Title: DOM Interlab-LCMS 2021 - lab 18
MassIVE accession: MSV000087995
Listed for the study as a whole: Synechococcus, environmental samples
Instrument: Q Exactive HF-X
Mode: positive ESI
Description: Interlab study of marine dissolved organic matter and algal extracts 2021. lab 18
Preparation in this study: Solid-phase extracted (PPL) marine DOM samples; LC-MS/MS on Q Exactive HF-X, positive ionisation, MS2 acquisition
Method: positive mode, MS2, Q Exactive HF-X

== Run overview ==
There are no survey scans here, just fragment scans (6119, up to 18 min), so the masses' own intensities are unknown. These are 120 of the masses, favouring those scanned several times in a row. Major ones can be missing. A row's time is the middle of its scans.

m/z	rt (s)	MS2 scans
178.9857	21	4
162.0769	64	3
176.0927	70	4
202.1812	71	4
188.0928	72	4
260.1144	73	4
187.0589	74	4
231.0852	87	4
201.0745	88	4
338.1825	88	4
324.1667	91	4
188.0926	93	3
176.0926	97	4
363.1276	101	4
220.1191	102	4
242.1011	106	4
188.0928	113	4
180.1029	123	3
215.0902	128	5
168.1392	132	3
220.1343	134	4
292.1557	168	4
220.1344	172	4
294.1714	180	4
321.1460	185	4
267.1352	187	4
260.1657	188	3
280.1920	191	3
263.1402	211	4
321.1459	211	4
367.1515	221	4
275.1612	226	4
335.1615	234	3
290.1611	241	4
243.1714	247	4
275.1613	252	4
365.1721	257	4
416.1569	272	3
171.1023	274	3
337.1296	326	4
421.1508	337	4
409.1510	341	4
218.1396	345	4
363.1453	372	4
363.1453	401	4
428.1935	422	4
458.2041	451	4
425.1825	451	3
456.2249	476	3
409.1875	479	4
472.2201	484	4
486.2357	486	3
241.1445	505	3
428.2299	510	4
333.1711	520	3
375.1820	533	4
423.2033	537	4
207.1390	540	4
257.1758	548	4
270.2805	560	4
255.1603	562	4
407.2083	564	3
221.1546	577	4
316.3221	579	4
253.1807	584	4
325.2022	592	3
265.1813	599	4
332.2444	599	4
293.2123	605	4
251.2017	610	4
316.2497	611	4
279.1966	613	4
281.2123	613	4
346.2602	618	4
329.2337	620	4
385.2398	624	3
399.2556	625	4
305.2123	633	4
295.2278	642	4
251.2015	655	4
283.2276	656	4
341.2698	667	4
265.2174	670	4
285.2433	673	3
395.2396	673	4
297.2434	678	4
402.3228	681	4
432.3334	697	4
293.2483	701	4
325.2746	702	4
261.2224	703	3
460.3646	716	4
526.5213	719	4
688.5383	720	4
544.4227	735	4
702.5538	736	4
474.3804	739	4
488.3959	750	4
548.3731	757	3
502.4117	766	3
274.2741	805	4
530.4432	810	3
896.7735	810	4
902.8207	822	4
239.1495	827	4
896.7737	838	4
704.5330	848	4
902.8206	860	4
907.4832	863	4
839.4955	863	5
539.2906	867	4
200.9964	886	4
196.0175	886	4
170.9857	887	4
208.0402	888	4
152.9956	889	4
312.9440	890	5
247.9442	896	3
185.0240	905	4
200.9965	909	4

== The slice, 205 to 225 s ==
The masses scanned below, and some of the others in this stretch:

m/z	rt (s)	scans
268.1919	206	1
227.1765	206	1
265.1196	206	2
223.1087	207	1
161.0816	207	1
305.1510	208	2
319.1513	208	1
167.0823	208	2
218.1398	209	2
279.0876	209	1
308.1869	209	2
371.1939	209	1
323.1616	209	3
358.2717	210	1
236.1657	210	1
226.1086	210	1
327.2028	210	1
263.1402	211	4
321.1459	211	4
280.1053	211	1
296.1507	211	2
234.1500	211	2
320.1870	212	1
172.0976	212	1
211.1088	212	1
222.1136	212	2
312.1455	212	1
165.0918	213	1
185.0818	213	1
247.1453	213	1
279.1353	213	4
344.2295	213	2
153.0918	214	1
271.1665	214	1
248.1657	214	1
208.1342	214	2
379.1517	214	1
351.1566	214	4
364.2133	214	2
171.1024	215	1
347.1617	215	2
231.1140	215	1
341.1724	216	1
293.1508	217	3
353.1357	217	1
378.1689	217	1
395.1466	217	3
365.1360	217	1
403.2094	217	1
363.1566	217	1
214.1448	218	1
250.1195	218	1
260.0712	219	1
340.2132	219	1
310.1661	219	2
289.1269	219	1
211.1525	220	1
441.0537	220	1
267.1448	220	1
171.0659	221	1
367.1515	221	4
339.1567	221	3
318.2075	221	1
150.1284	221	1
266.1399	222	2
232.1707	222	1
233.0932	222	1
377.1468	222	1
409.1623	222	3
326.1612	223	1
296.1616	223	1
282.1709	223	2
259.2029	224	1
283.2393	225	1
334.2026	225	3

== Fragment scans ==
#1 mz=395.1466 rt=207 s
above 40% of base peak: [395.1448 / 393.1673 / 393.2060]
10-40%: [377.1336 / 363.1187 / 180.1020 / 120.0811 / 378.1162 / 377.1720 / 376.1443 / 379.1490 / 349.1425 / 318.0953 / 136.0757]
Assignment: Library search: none. No confident formula. Neutral losses: CH4O to 363.1187. Fragments with one fitting formula: 120.0811 C8H10N+. Commonly read as 120.0811 (phenylalanine immonium), though other structures fit.

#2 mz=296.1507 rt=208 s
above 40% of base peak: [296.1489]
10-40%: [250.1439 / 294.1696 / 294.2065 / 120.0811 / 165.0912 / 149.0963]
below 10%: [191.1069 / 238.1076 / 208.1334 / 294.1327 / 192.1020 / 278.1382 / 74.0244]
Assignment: Likely formula C15H21NO5 ([M+H]+, ion C15H22NO5+). Confidence 0.90.
Peaks:
  74.0244 C2H4NO2+
  120.0811 C8H10N+
  149.0963 C10H13O+
  165.0912 C10H13O2+
  191.1069 C12H15O2+
  192.1020 C11H14NO2+
  208.1334 C12H18NO2+ (C3H4O3 lost)
  238.1076 C12H16NO4+ (C3H6O lost)
  250.1439 C14H20NO3+ (CH2O2 lost)
  278.1382 C15H20NO4+ (H2O lost)
  296.1489 precursor

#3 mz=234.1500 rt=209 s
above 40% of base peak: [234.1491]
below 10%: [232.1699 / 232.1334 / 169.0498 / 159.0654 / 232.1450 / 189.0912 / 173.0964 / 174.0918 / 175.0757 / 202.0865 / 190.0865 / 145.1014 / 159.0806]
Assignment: Tentative composition C14H20NO2+.

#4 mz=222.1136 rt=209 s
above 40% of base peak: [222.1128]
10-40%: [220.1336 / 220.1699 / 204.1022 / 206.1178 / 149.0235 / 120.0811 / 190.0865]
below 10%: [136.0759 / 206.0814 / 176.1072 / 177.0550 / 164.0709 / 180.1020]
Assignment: Likely formula C12H15NO3 ([M+H]+, ion C12H16NO3+). Confidence 0.84.
Peaks:
  120.0811 C8H10N+
  136.0759 C8H10NO+ (C4H6O2 lost)
  149.0235 C8H5O3+ (C4H11N lost)
  164.0709 C9H10NO2+ (C3H6O lost)
  176.1072 C11H14NO+ (CH2O2 lost)
  177.0550 C10H9O3+ (C2H7N lost)
  180.1020 C10H14NO2+ (C2H2O lost)
  190.0865 C11H12NO2+ (CH4O lost)
  204.1022 C12H14NO2+ (H2O lost)
  206.0814 C11H12NO3+ (CH4 lost)
  222.1128 precursor

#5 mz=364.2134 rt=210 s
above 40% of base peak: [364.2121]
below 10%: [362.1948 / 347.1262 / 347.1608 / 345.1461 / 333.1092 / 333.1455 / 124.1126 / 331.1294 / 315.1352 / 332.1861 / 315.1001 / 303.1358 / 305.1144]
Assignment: Tentative composition C20H30NO5+. A better scan would help confirm this.

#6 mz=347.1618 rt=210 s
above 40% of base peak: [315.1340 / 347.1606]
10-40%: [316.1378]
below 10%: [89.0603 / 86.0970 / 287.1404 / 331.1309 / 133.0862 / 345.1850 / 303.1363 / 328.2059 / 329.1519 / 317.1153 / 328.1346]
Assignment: Likely formula C18H22N2O5 ([M+H]+, ion C18H23N2O5+). Confidence 0.81.
Peaks:
  86.0970 C5H12N+
  287.1404 C16H19N2O3+ (C2H4O2 lost)
  303.1363 C16H19N2O4+ (C2H4O lost)
  315.1340 C17H19N2O4+ (CH4O lost)
  329.1519 C18H21N2O4+ (H2O lost)
  331.1309 C17H19N2O5+ (CH4 lost)
  347.1606 precursor

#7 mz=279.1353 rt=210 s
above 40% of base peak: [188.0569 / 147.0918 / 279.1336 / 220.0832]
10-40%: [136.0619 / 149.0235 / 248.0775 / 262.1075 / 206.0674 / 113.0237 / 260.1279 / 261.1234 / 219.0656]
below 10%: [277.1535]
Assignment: Ion formula C14H19N2O4+; adduct and structure open. A better scan would help confirm this.

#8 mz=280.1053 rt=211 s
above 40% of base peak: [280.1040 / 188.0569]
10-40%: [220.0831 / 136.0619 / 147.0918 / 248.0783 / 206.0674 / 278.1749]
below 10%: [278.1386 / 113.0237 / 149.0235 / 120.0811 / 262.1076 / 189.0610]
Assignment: Likely formula C11H13N5O4 ([M+H]+, ion C11H14N5O4+). Confidence 0.97.
Peaks:
  113.0237 C5H5O3+
  120.0811 C8H10N+
  136.0619 C5H6N5+
  147.0918 C9H11N2+
  149.0235 C8H5O3+
  188.0569 C8H6N5O+ (C3H8O3 lost)
  206.0674 C8H8N5O2+ (C3H6O2 lost)
  220.0831 C9H10N5O2+ (C2H4O2 lost)
  248.0783 C10H10N5O3+ (CH4O lost)
  280.1040 precursor

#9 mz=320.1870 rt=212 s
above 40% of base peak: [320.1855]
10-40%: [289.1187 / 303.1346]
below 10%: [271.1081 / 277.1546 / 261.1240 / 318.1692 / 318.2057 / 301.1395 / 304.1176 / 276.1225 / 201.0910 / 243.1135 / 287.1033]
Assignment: Tentative composition C18H26NO4+. A better scan would help confirm this.

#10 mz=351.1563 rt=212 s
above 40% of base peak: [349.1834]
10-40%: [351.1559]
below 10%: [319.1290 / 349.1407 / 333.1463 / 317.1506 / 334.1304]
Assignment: Tentative composition C17H23N2O6+. A better scan would help confirm this. Much of the strong signal is not assigned to this ion.

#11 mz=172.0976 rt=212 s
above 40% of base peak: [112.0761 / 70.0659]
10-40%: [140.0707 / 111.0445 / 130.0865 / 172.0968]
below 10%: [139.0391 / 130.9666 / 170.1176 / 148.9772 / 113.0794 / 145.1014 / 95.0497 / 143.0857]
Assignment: Likely formula C8H13NO3 ([M+H]+, ion C8H14NO3+). Confidence 0.86.
Peaks:
  70.0659 C4H8N+
  95.0497 C6H7O+ (C2H7NO2 lost)
  111.0445 C6H7O2+ (C2H7NO lost)
  112.0761 C6H10NO+ (C2H4O2 lost)
  130.0865 C6H12NO2+ (C2H2O lost)
  140.0707 C7H10NO2+ (CH4O lost)
  172.0968 precursor

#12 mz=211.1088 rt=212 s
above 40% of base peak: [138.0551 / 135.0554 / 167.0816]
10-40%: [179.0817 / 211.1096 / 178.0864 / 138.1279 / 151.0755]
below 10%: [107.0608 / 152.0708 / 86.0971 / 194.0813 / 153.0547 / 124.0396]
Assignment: Ion formula C10H15N2O3+; adduct and structure open. Confidence 0.99.
Peaks:
  86.0971 C5H12N+
  107.0608 C6H7N2+
  124.0396 C6H6NO2+ (C4H9NO lost)
  135.0554 C7H7N2O+ (C3H8O2 lost)
  138.0551 C7H8NO2+ (C3H7NO lost)
  151.0755 C9H11O2+ (CH4N2O lost)
  152.0708 C8H10NO2+ (C2H5NO lost)
  153.0547 C8H9O3+ (C2H6N2 lost)
  167.0816 C8H11N2O2+ (C2H4O lost)
  179.0817 C9H11N2O2+ (CH4O lost)
  194.0813 C10H12NO3+ (NH3 lost)
  211.1096 precursor

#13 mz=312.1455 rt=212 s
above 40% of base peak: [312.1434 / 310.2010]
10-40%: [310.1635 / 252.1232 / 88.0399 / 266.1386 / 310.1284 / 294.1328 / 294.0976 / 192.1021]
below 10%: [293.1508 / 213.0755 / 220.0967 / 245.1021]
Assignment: Tentative composition C15H22NO6+. Confidence 0.85.
Peaks:
  88.0399 C3H6NO2+
  192.1021 C11H14NO2+
  213.0755 C10H13O5+ (C5H9NO lost)
  220.0967 C12H14NO3+ (C3H8O3 lost)
  245.1021 C11H17O6+ (C4H5N lost)
  252.1232 C13H18NO4+ (C2H4O2 lost)
  266.1386 C14H20NO4+ (CH2O2 lost)
  294.1328 C15H20NO5+ (H2O lost)
  312.1434 precursor

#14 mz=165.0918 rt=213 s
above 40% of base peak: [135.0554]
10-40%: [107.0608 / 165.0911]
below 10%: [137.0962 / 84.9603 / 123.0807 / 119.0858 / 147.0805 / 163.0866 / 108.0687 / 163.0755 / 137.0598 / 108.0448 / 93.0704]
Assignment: Likely formula C10H12O2 ([M+H]+, ion C10H13O2+). Much of the strong signal is not assigned to this ion.

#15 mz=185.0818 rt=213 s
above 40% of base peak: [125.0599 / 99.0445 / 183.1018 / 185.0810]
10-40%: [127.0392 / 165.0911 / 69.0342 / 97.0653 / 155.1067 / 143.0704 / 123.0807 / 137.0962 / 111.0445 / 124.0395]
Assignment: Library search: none. No confident formula. Neutral losses: C2H2O to 143.0704, C2H4O2 to 125.0599. Fragments with one fitting formula: 111.0445 C6H7O2+, 99.0445 C5H7O2+, 97.0653 C6H9O+, 69.0342 C4H5O+.

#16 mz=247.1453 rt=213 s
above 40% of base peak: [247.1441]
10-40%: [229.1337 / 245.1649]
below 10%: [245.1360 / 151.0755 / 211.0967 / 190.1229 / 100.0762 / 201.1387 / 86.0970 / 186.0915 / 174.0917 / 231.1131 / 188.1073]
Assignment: Tentative composition C14H19N2O2+. Confidence 0.82.
Peaks:
  86.0970 C5H12N+
  100.0762 C5H10NO+
  151.0755 C9H11O2+ (C5H8N2 lost)
  174.0917 C11H12NO+ (C3H7NO lost)
  186.0915 C12H12NO+ (C2H7NO lost)
  188.1073 C12H14NO+ (C2H5NO lost)
  190.1229 C12H16NO+ (C2H3NO lost)
  201.1387 C13H17N2+ (CH2O2 lost)
  229.1337 C14H17N2O+ (H2O lost)
  231.1131 C13H15N2O2+ (CH4 lost)
  247.1441 precursor

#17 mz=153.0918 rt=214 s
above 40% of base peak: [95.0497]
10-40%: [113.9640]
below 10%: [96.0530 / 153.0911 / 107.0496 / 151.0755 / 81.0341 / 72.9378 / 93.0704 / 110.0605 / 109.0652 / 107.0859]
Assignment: Likely formula C9H12O2 ([M+H]+, ion C9H13O2+). Confidence 0.89.
Peaks:
  81.0341 C5H5O+ (C4H8O lost)
  95.0497 C6H7O+ (C3H6O lost)
  107.0496 C7H7O+ (C2H6O lost)
  153.0911 precursor

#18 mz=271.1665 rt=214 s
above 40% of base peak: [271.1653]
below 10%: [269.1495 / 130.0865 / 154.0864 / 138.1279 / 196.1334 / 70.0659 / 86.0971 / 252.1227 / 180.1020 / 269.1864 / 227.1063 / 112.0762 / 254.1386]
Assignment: Tentative composition C13H23N2O4+. Confidence 0.57.
Peaks:
  70.0659 C4H8N+
  86.0971 C5H12N+
  112.0762 C6H10NO+
  130.0865 C6H12NO2+
  138.1279 C9H16N+
  154.0864 C8H12NO2+
  180.1020 C10H14NO2+ (C3H9NO2 lost)
  196.1334 C11H18NO2+ (C2H5NO2 lost)
  254.1386 C13H20NO4+ (NH3 lost)
  271.1653 precursor

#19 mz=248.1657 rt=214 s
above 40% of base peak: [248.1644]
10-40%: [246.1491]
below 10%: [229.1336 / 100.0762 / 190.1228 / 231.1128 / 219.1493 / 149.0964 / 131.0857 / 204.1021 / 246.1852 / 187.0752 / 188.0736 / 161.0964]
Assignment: Likely formula C15H21NO2 ([M+H]+, ion C15H22NO2+).

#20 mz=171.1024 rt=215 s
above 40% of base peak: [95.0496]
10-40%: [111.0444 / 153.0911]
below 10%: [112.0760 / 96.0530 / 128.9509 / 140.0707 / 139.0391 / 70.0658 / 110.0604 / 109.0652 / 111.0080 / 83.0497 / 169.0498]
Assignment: Likely formula C9H14O3 ([M+H]+, ion C9H15O3+). Confidence 0.97.
Peaks:
  95.0496 C6H7O+ (C3H8O2 lost)
  111.0444 C6H7O2+ (C3H8O lost)
  153.0911 C9H13O2+ (H2O lost)
Possible structures for C9H14O3 [M+H]+ (probability):
  1,2-dihydroxynona-5,7-dien-4-one, CC=CC=CC(=O)CC(O)CO, p=8%
  3-hydroxypropyl (2E,4E)-hexa-2,4-dienoate, CC=CC=CC(=O)OCCCO, p=4%
  other, p=88%

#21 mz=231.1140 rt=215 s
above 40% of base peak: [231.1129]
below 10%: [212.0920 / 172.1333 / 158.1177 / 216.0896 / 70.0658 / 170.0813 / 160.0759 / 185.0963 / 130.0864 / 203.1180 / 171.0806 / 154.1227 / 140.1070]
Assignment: Tentative composition C13H15N2O2+. A better scan would help confirm this.

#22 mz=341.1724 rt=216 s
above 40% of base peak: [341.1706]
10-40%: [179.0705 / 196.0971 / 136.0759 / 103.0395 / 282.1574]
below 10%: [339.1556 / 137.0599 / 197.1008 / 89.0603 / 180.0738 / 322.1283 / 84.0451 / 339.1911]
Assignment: Tentative composition C16H25N2O6+. Confidence 0.82.
Peaks:
  84.0451 C4H6NO+
  89.0603 C4H9O2+
  103.0395 C4H7O3+
  136.0759 C8H10NO+
  137.0599 C8H9O2+
  179.0705 C10H11O3+
  196.0971 C10H14NO3+
  282.1574 C14H22N2O4+•
  341.1706 precursor

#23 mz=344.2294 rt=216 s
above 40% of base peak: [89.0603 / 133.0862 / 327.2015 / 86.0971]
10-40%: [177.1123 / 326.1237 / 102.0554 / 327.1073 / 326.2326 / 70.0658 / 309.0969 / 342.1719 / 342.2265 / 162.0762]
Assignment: Tentative composition C14H34NO8+. Confidence 0.90.
Peaks:
  89.0603 C4H9O2+
  133.0862 C6H13O3+
  162.0762 C6H12NO4+
  177.1123 C8H17O4+
  327.2015 C14H31O8+ (NH3 lost)

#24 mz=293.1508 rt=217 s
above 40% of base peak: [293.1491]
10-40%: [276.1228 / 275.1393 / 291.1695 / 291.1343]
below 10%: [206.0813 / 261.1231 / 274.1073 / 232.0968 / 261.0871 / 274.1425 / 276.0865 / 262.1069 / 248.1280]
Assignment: Ion formula C15H21N2O4+; adduct and structure open. Confidence 0.91.
Peaks:
  206.0813 C11H12NO3+ (C4H9NO lost)
  232.0968 C13H14NO3+ (C2H7NO lost)
  248.1280 C14H18NO3+ (CH3NO lost)
  261.1231 C14H17N2O3+ (CH4O lost)
  262.1069 C14H16NO4+ (CH5N lost)
  275.1393 C15H19N2O3+ (H2O lost)
  276.1228 C15H18NO4+ (NH3 lost)
  293.1491 precursor

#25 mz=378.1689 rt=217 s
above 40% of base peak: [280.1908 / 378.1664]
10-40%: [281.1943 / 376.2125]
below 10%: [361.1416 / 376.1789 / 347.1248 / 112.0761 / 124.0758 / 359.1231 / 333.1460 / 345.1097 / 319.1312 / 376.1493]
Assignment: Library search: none. No confident formula. Neutral losses: H3PO4 to 280.1908. Fragments with one fitting formula: 112.0761 C6H10NO+.

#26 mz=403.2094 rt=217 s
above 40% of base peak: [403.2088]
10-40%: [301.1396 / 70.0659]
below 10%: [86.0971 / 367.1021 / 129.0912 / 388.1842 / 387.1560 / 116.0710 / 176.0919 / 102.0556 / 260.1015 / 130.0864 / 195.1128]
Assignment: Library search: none. No confident formula. Fragments with one fitting formula: 116.0710 C5H10NO2+, 102.0556 C4H8NO2+, 86.0971 C5H12N+, 70.0659 C4H8N+. Commonly read as 86.0971 (leucine or isoleucine immonium), 70.0659 (proline immonium), though other structures fit.

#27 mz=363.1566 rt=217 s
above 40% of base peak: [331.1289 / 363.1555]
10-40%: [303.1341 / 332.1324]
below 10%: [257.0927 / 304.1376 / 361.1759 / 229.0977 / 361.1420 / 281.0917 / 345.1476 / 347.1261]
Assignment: Likely formula C18H22N2O6 ([M+H]+, ion C18H23N2O6+). Confidence 0.96.
Peaks:
  257.0927 C14H13N2O3+
  303.1341 C16H19N2O4+ (C2H4O2 lost)
  331.1289 C17H19N2O5+ (CH4O lost)
  363.1555 precursor

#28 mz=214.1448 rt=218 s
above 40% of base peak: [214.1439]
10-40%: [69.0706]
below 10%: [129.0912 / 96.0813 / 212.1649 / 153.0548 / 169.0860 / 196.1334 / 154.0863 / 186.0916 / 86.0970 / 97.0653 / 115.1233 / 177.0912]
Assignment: Ion formula C11H20NO3+; adduct and structure open. Confidence 1.00.
Peaks:
  69.0706 C5H9+
  86.0970 C5H12N+
  96.0813 C6H10N+
  97.0653 C6H9O+
  129.0912 C7H13O2+ (C4H7NO lost)
  154.0863 C8H12NO2+ (C3H8O lost)
  169.0860 C9H13O3+ (C2H7N lost)
  196.1334 C11H18NO2+ (H2O lost)
  214.1439 precursor

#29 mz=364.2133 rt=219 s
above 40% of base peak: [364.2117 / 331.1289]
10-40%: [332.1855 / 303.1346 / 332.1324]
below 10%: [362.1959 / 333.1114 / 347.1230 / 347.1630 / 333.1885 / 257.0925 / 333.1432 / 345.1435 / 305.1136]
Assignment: Tentative composition C20H30NO5+. A better scan would help confirm this.

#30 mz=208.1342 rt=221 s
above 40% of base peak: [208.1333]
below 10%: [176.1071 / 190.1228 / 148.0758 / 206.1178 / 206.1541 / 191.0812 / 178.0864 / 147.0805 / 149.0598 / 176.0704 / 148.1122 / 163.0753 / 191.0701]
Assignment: Ion formula C12H18NO2+; adduct and structure open. Confidence 1.00.
Peaks:
  147.0805 C10H11O+ (C2H7NO lost)
  148.0758 C9H10NO+ (C3H8O lost)
  148.1122 C10H14N+ (C2H4O2 lost)
  149.0598 C9H9O2+ (C3H9N lost)
  163.0753 C10H11O2+ (C2H7N lost)
  176.1071 C11H14NO+ (CH4O lost)
  178.0864 C10H12NO2+ (C2H6 lost)
  190.1228 C12H16NO+ (H2O lost)
  208.1333 precursor

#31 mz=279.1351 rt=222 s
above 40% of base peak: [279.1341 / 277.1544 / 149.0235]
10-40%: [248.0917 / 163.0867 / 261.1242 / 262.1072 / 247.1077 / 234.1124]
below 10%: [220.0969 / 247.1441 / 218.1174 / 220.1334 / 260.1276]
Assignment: Ion formula C14H19N2O4+; adduct and structure open. Confidence 0.97.
Peaks:
  149.0235 C8H5O3+
  163.0867 C9H11N2O+
  218.1174 C13H16NO2+ (CH3NO2 lost)
  220.0969 C12H14NO3+ (C2H5NO lost)
  220.1334 C13H18NO2+ (CHNO2 lost)
  234.1124 C13H16NO3+ (CH3NO lost)
  247.1077 C13H15N2O3+ (CH4O lost)
  248.0917 C13H14NO4+ (CH5N lost)
  261.1242 C14H17N2O3+ (H2O lost)
  262.1072 C14H16NO4+ (NH3 lost)
  279.1341 precursor

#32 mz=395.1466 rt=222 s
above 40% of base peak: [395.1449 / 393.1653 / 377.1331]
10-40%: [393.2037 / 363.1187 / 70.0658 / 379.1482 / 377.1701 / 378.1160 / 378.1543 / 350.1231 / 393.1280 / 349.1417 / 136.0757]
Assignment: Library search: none. No confident formula. Neutral losses: CH4O to 363.1187, CH3NO to 350.1231, CH2O2 to 349.1417. Fragments with one fitting formula: 70.0658 C4H8N+. Commonly read as 70.0658 (proline immonium), though other structures fit.

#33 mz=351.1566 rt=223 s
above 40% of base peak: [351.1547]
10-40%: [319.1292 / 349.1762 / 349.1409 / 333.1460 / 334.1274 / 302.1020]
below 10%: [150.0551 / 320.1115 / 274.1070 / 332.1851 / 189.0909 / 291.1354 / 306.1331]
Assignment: Tentative composition C17H23N2O6+. Confidence 0.88.
Peaks:
  150.0551 C8H8NO2+
  189.0909 C12H13O2+
  274.1070 C15H16NO4+ (C2H7NO2 lost)
  291.1354 C15H19N2O4+ (C2H4O2 lost)
  302.1020 C16H16NO5+
  306.1331 C16H20NO5+ (CH3NO lost)
  319.1292 C16H19N2O5+ (CH4O lost)
  333.1460 C17H21N2O5+ (H2O lost)
  334.1274 C17H20NO6+ (NH3 lost)
  351.1547 precursor

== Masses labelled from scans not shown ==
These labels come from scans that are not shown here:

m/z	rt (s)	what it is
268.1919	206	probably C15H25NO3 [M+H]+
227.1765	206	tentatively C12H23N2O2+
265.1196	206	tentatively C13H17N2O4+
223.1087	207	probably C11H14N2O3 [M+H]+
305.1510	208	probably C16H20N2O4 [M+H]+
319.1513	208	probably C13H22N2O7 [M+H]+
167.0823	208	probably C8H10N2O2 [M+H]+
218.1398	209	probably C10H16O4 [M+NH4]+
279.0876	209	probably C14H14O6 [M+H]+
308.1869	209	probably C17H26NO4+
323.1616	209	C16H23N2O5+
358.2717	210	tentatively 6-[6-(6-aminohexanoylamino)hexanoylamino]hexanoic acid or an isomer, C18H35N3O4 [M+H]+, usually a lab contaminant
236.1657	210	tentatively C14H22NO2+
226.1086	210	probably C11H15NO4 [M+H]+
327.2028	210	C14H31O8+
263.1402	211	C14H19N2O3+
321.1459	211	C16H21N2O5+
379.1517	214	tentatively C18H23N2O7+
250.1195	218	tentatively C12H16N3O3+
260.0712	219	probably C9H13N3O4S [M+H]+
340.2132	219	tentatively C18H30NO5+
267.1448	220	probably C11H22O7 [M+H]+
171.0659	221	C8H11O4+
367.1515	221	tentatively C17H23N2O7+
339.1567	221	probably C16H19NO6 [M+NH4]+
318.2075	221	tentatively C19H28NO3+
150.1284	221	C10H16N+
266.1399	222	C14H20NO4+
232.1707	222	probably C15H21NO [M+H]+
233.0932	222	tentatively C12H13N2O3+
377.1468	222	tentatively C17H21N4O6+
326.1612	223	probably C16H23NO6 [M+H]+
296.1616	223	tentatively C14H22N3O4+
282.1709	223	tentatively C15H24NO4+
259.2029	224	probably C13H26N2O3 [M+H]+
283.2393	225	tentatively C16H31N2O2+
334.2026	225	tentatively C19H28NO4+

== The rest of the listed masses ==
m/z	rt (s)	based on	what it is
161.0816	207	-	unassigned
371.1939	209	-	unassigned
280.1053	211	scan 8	probably C11H13N5O4 [M+H]+
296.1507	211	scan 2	probably C15H21NO5 [M+H]+
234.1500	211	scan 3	tentatively C14H20NO2+
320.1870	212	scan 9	tentatively C18H26NO4+
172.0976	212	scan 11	probably C8H13NO3 [M+H]+
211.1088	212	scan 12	C10H15N2O3+
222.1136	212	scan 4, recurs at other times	probably C12H15NO3 [M+H]+ (perhaps background, or a peak's tail)
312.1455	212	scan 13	tentatively C15H22NO6+
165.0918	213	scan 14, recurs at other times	probably C10H12O2 [M+H]+ (the spectrum may be mixed) (perhaps background, or a peak's tail)
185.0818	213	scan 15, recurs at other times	unassigned (perhaps background, or a peak's tail)
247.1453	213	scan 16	tentatively C14H19N2O2+
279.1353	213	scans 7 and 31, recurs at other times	probably C14H19N2O4+ (perhaps background, or a peak's tail)
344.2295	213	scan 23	tentatively C14H34NO8+
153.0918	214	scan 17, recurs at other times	probably C9H12O2 [M+H]+ (perhaps background, or a peak's tail)
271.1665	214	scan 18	tentatively C13H23N2O4+
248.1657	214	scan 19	probably C15H21NO2 [M+H]+
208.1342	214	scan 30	C12H18NO2+
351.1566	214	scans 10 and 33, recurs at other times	tentatively C17H23N2O6+ (the spectrum may be mixed) (perhaps background, or a peak's tail)
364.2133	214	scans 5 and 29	tentatively C20H30NO5+
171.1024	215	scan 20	probably C9H14O3 [M+H]+
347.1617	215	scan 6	probably C18H22N2O5 [M+H]+
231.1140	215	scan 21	tentatively C13H15N2O2+
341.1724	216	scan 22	tentatively C16H25N2O6+
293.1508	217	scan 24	C15H21N2O4+
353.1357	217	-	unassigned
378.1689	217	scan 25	unassigned
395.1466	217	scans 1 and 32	unassigned
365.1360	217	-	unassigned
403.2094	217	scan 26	unassigned
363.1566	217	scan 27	probably C18H22N2O6 [M+H]+
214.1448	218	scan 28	C11H20NO3+
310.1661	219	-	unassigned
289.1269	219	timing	probably [M+Na]+ of the molecule that gives 267.1448 (C11H22O7)
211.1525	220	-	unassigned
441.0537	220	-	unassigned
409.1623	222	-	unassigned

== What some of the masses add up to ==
- At 220 s, 2 masses probably come from one molecule, C11H22O7: 267.1448 [M+H]+ and 289.1269 [M+Na]+.